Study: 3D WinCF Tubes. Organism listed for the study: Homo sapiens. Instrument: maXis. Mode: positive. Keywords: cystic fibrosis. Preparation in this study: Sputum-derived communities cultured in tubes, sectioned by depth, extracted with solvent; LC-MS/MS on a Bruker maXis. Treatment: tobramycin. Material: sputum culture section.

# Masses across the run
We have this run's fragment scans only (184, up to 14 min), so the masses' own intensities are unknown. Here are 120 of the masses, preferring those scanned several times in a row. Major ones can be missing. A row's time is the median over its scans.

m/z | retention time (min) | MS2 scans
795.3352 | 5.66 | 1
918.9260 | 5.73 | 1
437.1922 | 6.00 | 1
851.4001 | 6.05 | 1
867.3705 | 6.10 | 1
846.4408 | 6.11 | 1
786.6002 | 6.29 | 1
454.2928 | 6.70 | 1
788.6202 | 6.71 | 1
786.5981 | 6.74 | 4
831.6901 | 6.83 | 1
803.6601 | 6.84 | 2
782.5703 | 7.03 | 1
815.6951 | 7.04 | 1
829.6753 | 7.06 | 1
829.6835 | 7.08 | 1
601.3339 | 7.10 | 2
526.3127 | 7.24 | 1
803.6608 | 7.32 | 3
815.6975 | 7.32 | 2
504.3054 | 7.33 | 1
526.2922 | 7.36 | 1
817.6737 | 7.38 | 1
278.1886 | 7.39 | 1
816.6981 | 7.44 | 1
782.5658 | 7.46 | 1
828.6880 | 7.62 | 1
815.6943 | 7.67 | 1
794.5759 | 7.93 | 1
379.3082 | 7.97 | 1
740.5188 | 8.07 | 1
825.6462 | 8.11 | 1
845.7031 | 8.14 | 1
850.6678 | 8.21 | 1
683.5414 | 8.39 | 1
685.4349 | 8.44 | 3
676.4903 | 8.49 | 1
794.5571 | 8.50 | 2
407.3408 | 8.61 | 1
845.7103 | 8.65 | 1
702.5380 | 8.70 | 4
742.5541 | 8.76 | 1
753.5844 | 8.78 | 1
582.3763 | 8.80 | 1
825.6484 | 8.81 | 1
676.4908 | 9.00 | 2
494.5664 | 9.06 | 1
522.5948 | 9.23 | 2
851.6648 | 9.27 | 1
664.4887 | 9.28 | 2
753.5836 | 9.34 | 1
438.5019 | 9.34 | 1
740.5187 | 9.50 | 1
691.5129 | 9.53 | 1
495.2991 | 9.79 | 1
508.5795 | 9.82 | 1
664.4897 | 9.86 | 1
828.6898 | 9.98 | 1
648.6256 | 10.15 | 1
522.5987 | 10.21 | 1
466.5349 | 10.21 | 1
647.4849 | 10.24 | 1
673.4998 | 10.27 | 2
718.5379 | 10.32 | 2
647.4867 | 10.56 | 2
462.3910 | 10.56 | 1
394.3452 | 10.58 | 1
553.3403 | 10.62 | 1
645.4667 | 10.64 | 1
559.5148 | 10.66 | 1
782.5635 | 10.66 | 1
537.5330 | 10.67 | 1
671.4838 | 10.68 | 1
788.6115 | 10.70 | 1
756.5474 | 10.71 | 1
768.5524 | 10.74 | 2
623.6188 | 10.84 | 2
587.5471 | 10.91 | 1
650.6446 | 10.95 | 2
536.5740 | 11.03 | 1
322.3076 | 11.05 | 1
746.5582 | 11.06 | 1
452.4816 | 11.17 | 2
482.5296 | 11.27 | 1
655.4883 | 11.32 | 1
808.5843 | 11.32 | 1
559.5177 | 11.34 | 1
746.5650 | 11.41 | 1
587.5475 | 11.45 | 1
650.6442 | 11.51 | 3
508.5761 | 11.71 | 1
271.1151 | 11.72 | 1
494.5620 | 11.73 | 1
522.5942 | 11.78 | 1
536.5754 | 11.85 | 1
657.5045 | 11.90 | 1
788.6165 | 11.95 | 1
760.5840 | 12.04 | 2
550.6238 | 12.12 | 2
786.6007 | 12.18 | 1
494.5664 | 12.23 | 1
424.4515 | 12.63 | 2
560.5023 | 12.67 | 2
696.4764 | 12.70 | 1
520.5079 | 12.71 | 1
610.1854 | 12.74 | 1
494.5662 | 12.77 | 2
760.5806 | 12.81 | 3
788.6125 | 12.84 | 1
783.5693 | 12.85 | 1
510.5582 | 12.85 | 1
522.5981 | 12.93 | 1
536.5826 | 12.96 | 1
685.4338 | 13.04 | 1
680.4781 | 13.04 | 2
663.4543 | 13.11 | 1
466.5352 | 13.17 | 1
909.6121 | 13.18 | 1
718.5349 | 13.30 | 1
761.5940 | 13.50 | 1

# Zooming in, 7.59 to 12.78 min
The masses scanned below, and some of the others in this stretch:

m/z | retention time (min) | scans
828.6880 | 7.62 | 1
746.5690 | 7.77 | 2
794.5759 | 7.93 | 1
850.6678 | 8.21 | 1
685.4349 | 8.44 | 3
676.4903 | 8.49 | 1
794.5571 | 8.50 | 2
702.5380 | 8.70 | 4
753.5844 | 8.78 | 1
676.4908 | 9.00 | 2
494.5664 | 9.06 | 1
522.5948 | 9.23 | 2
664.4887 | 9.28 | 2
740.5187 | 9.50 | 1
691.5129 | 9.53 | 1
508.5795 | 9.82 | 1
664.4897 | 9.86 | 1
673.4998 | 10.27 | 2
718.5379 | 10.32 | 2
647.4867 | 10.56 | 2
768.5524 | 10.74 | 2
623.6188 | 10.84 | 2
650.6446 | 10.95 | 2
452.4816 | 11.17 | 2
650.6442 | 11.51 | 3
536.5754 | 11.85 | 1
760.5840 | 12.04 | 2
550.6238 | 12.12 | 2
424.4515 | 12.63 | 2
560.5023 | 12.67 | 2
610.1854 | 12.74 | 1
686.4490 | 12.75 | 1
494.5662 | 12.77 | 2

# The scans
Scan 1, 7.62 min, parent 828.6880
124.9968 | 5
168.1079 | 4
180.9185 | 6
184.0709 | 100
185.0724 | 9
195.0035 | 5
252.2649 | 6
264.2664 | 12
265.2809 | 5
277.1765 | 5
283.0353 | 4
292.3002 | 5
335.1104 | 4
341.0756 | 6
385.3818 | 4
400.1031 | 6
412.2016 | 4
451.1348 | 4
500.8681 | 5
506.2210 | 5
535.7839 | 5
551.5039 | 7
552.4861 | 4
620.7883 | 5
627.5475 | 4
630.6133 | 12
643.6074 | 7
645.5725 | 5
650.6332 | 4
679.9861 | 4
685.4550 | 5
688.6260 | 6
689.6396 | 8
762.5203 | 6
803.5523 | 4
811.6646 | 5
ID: Lipid: PC O-40:2 (C48H94NO7P, [M+H]+).
Assigned peaks:
  m/z 195.0035 C5H8O6P+
  m/z 264.2664 C18H34N+
  m/z 277.1765 C17H25O3+
  m/z 292.3002 C20H38N+
  m/z 385.3818 C28H49+
  m/z 551.5039 C35H67O4+
  m/z 627.5475 C38H76O4P+

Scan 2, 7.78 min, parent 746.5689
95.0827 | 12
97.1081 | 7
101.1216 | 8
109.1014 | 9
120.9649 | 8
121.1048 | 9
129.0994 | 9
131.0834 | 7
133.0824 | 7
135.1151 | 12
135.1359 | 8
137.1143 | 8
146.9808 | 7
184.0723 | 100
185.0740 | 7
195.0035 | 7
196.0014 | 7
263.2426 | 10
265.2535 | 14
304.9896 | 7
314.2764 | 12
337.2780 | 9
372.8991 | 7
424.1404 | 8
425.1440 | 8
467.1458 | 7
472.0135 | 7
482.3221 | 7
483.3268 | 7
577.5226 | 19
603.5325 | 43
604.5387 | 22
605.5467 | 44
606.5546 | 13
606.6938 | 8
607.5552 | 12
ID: Ion formula C41H81NO8P+; adduct and structure open.
Assigned peaks:
  m/z 109.1014 C8H13+
  m/z 135.1151 C10H15+
  m/z 195.0035 C5H8O6P+
  m/z 265.2535 C18H33O+
  m/z 482.3221 C23H49NO7P+
  m/z 603.5325 C39H71O4+
  m/z 604.5387 C35H75NO4P+ (C6H6O4 lost)
  m/z 605.5467 C39H73O4+ (C2H8NO4P lost)
  m/z 606.5546 C35H77NO4P+ (C6H4O4 lost)

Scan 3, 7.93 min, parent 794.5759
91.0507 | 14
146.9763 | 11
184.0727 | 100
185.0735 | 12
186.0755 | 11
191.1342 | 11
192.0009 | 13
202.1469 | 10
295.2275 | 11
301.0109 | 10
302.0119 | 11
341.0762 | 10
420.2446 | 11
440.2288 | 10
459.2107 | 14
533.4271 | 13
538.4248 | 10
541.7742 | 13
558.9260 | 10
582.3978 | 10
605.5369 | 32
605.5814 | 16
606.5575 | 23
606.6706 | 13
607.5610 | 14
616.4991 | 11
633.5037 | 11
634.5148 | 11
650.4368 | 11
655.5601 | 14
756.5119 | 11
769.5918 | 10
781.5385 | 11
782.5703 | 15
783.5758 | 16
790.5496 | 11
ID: Ion formula probably C45H81NO8P+. This scan alone may not settle the call.
Assigned peaks:
  m/z 295.2275 C18H31O3+
  m/z 341.0762 C15H18O7P+
  m/z 459.2107 C22H36O8P+

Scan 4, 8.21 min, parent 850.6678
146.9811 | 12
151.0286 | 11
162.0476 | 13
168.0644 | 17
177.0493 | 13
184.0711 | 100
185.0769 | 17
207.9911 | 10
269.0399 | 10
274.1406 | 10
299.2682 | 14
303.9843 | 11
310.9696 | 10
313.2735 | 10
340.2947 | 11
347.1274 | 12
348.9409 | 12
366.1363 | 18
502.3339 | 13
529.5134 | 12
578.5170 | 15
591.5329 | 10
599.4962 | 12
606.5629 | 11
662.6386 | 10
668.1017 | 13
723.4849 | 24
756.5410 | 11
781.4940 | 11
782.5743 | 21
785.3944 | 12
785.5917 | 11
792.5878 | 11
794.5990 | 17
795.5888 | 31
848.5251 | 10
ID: Tentatively the lipid PC O-42:5 (C50H92NO7P, [M+H]+).

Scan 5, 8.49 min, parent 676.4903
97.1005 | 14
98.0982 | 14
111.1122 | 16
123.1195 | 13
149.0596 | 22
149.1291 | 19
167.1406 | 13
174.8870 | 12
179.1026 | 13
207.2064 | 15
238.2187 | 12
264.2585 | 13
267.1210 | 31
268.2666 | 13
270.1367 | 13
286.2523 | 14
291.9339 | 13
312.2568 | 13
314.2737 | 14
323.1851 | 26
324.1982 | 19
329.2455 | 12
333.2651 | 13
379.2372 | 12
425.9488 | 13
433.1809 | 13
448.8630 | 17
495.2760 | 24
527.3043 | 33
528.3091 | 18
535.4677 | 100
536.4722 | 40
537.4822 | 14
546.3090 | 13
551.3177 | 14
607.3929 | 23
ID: Fragments are those of a phosphatidylethanolamine. Mass fits PE 31:1, C36H70NO8P, as [M+H]+.
Assigned peaks:
  m/z 97.1005 C7H13+
  m/z 149.0596 C9H9O2+
  m/z 267.1210 C14H19O5+
  m/z 286.2523 C20H32N+
  m/z 323.1851 C18H27O5+
  m/z 329.2455 C22H33O2+
  m/z 535.4677 C34H63O4+ (C2H8NO4P lost)

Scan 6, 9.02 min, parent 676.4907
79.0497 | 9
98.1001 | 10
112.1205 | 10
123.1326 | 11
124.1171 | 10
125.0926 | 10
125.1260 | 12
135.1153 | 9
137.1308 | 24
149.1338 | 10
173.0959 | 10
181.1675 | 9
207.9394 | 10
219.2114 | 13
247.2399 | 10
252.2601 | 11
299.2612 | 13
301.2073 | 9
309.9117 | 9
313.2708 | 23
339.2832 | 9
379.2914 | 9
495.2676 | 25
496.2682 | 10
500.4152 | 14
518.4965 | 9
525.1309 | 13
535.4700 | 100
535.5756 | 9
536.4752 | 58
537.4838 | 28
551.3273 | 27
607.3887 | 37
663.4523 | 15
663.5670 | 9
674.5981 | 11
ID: Ion formula probably C36H71NO8P+.
Assigned peaks:
  m/z 135.1153 C10H15+
  m/z 137.1308 C10H17+
  m/z 173.0959 C12H13O+
  m/z 219.2114 C16H27+
  m/z 247.2399 C18H31+
  m/z 313.2708 C19H37O3+
  m/z 535.4700 C34H63O4+ (C2H8NO4P lost)
  m/z 536.4752 C30H67NO4P+ (C6H4O4 lost)
  m/z 537.4838 C34H65O4+ (C2H6NO4P lost)

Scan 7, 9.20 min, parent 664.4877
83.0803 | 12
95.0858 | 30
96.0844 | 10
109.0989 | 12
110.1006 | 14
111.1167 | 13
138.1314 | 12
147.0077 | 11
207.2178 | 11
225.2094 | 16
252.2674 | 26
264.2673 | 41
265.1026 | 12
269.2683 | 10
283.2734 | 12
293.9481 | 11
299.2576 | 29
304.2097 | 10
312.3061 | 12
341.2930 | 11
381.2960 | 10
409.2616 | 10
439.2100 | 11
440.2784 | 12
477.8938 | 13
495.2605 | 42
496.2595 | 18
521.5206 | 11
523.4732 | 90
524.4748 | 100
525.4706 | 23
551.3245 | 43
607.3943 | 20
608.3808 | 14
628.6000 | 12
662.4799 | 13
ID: PE 30:0, C35H70NO8P, [M+H]+; phosphatidylethanolamine by its class-specific fragments.
Assigned peaks:
  m/z 95.0858 C7H11+
  m/z 111.1167 C8H15+
  m/z 252.2674 C17H34N+
  m/z 264.2673 C18H34N+
  m/z 299.2576 C18H35O3+
  m/z 304.2097 C15H30NO5+
  m/z 381.2960 C23H41O4+
  m/z 440.2784 C20H43NO7P+
  m/z 523.4732 C33H63O4+ (C2H8NO4P lost)

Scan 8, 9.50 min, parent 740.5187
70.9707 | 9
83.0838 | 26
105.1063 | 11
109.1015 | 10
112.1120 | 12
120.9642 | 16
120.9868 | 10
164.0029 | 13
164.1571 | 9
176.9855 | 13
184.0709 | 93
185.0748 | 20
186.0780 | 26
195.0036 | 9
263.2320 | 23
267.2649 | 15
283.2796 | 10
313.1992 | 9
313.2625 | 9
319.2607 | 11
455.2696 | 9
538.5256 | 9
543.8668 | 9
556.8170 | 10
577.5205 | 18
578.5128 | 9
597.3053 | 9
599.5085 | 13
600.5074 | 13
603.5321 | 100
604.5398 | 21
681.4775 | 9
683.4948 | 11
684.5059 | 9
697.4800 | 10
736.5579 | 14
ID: Ion formula probably C41H75NO8P+.
Assigned peaks:
  m/z 109.1015 C8H13+
  m/z 112.1120 C7H14N+
  m/z 195.0036 C5H8O6P+
  m/z 313.1992 C17H29O5+
  m/z 319.2607 C21H35O2+
  m/z 578.5128 C36H68NO4+ (C5H7O4P lost)
  m/z 600.5074 C35H71NO4P+ (C6H4O4 lost)
  m/z 603.5321 C39H71O4+ (C2H4NO4P lost)
  m/z 681.4775 C39H70O7P+ (C2H5NO lost)
  m/z 683.4948 C39H72O7P+ (C2H3NO lost)
  m/z 697.4800 C39H70O8P+ (C2H5N lost)

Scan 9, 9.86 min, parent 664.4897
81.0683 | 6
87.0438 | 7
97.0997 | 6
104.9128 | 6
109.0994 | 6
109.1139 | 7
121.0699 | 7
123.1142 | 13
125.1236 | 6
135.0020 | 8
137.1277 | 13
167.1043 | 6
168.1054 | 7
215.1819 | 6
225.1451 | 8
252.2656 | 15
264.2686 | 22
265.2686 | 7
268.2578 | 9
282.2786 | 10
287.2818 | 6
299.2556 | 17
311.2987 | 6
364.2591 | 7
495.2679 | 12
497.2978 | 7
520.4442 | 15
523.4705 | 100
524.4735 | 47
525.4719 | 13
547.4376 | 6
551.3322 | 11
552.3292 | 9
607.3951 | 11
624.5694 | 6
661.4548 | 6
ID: PE 30:0, C35H70NO8P, [M+H]+; phosphatidylethanolamine by its class-specific fragments.
Assigned peaks:
  m/z 81.0683 C6H9+
  m/z 87.0438 C4H7O2+
  m/z 97.0997 C7H13+
  m/z 252.2656 C17H34N+
  m/z 264.2686 C18H34N+
  m/z 282.2786 C18H36NO+
  m/z 299.2556 C18H35O3+
  m/z 520.4442 C29H63NO4P+ (C6H8O4 lost)
  m/z 523.4705 C33H63O4+ (C2H8NO4P lost)
  m/z 547.4376 C34H59O5+

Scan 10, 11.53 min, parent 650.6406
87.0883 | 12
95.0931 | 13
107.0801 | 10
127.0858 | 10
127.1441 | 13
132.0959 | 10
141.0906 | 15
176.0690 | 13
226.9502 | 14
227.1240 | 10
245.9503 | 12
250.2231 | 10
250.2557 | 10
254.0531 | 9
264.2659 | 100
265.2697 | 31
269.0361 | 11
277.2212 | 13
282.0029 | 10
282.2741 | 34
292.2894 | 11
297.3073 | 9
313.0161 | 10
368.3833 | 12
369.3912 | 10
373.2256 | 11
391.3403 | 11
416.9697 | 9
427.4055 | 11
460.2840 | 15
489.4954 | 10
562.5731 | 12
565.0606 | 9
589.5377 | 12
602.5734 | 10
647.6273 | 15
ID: Likely the lipid Cer 42:1;O2 (C42H83NO3, [M+H]+). Much of the strong signal is not assigned to this ion.

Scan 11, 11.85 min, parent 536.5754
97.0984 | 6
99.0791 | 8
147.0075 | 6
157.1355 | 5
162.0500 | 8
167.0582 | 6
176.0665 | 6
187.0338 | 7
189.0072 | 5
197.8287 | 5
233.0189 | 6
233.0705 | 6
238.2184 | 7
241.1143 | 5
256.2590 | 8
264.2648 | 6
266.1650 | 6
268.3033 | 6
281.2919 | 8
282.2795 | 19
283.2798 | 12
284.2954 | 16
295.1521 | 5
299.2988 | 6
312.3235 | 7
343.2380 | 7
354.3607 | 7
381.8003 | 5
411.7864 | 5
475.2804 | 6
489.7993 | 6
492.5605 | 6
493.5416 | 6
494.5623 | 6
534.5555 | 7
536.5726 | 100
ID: Ion formula probably C36H74NO+.

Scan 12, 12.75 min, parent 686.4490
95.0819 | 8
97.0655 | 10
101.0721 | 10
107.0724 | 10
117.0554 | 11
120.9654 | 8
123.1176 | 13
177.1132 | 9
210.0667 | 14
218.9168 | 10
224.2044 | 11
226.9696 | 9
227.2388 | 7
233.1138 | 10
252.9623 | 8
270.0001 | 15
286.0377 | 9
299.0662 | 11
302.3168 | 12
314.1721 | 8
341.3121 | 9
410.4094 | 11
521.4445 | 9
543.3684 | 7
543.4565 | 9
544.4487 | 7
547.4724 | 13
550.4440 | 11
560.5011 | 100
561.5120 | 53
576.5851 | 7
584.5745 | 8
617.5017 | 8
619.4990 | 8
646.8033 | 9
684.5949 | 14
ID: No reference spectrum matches. No formula scored well. By mass alone: 123.1176 C9H15+, 97.0655 C6H9O+.

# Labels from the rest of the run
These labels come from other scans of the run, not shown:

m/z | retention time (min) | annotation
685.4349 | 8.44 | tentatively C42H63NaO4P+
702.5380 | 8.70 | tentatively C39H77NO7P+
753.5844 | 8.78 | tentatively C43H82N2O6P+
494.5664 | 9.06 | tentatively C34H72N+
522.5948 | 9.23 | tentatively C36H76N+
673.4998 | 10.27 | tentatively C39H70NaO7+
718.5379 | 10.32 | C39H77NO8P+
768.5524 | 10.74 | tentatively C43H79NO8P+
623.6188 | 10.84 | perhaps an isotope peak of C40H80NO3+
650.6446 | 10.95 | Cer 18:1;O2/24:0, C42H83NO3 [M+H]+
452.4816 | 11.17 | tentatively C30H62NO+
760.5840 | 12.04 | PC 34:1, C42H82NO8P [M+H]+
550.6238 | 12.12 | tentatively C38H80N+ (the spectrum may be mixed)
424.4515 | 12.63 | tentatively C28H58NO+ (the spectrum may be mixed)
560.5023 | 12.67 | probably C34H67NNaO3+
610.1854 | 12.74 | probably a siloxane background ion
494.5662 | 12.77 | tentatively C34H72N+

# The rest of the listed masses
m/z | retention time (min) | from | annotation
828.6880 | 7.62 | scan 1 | PC O-40:2, C48H94NO7P [M+H]+
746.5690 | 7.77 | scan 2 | C41H81NO8P+
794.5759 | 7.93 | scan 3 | tentatively C45H81NO8P+
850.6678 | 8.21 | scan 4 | tentatively PC O-42:5, C50H92NO7P [M+H]+
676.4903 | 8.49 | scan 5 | PE 31:1, C36H70NO8P [M+H]+
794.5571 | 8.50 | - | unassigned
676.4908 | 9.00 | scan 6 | tentatively C36H71NO8P+
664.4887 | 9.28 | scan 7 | PE 30:0, C35H70NO8P [M+H]+
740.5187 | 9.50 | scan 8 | tentatively C41H75NO8P+
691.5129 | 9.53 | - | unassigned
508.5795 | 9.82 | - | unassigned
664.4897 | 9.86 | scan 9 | PE 30:0, C35H70NO8P [M+H]+
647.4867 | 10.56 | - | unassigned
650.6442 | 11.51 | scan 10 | likely Cer 42:1;O2, C42H83NO3 [M+H]+ (the spectrum may be mixed)
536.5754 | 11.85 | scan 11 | tentatively C36H74NO+
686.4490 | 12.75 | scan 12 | unassigned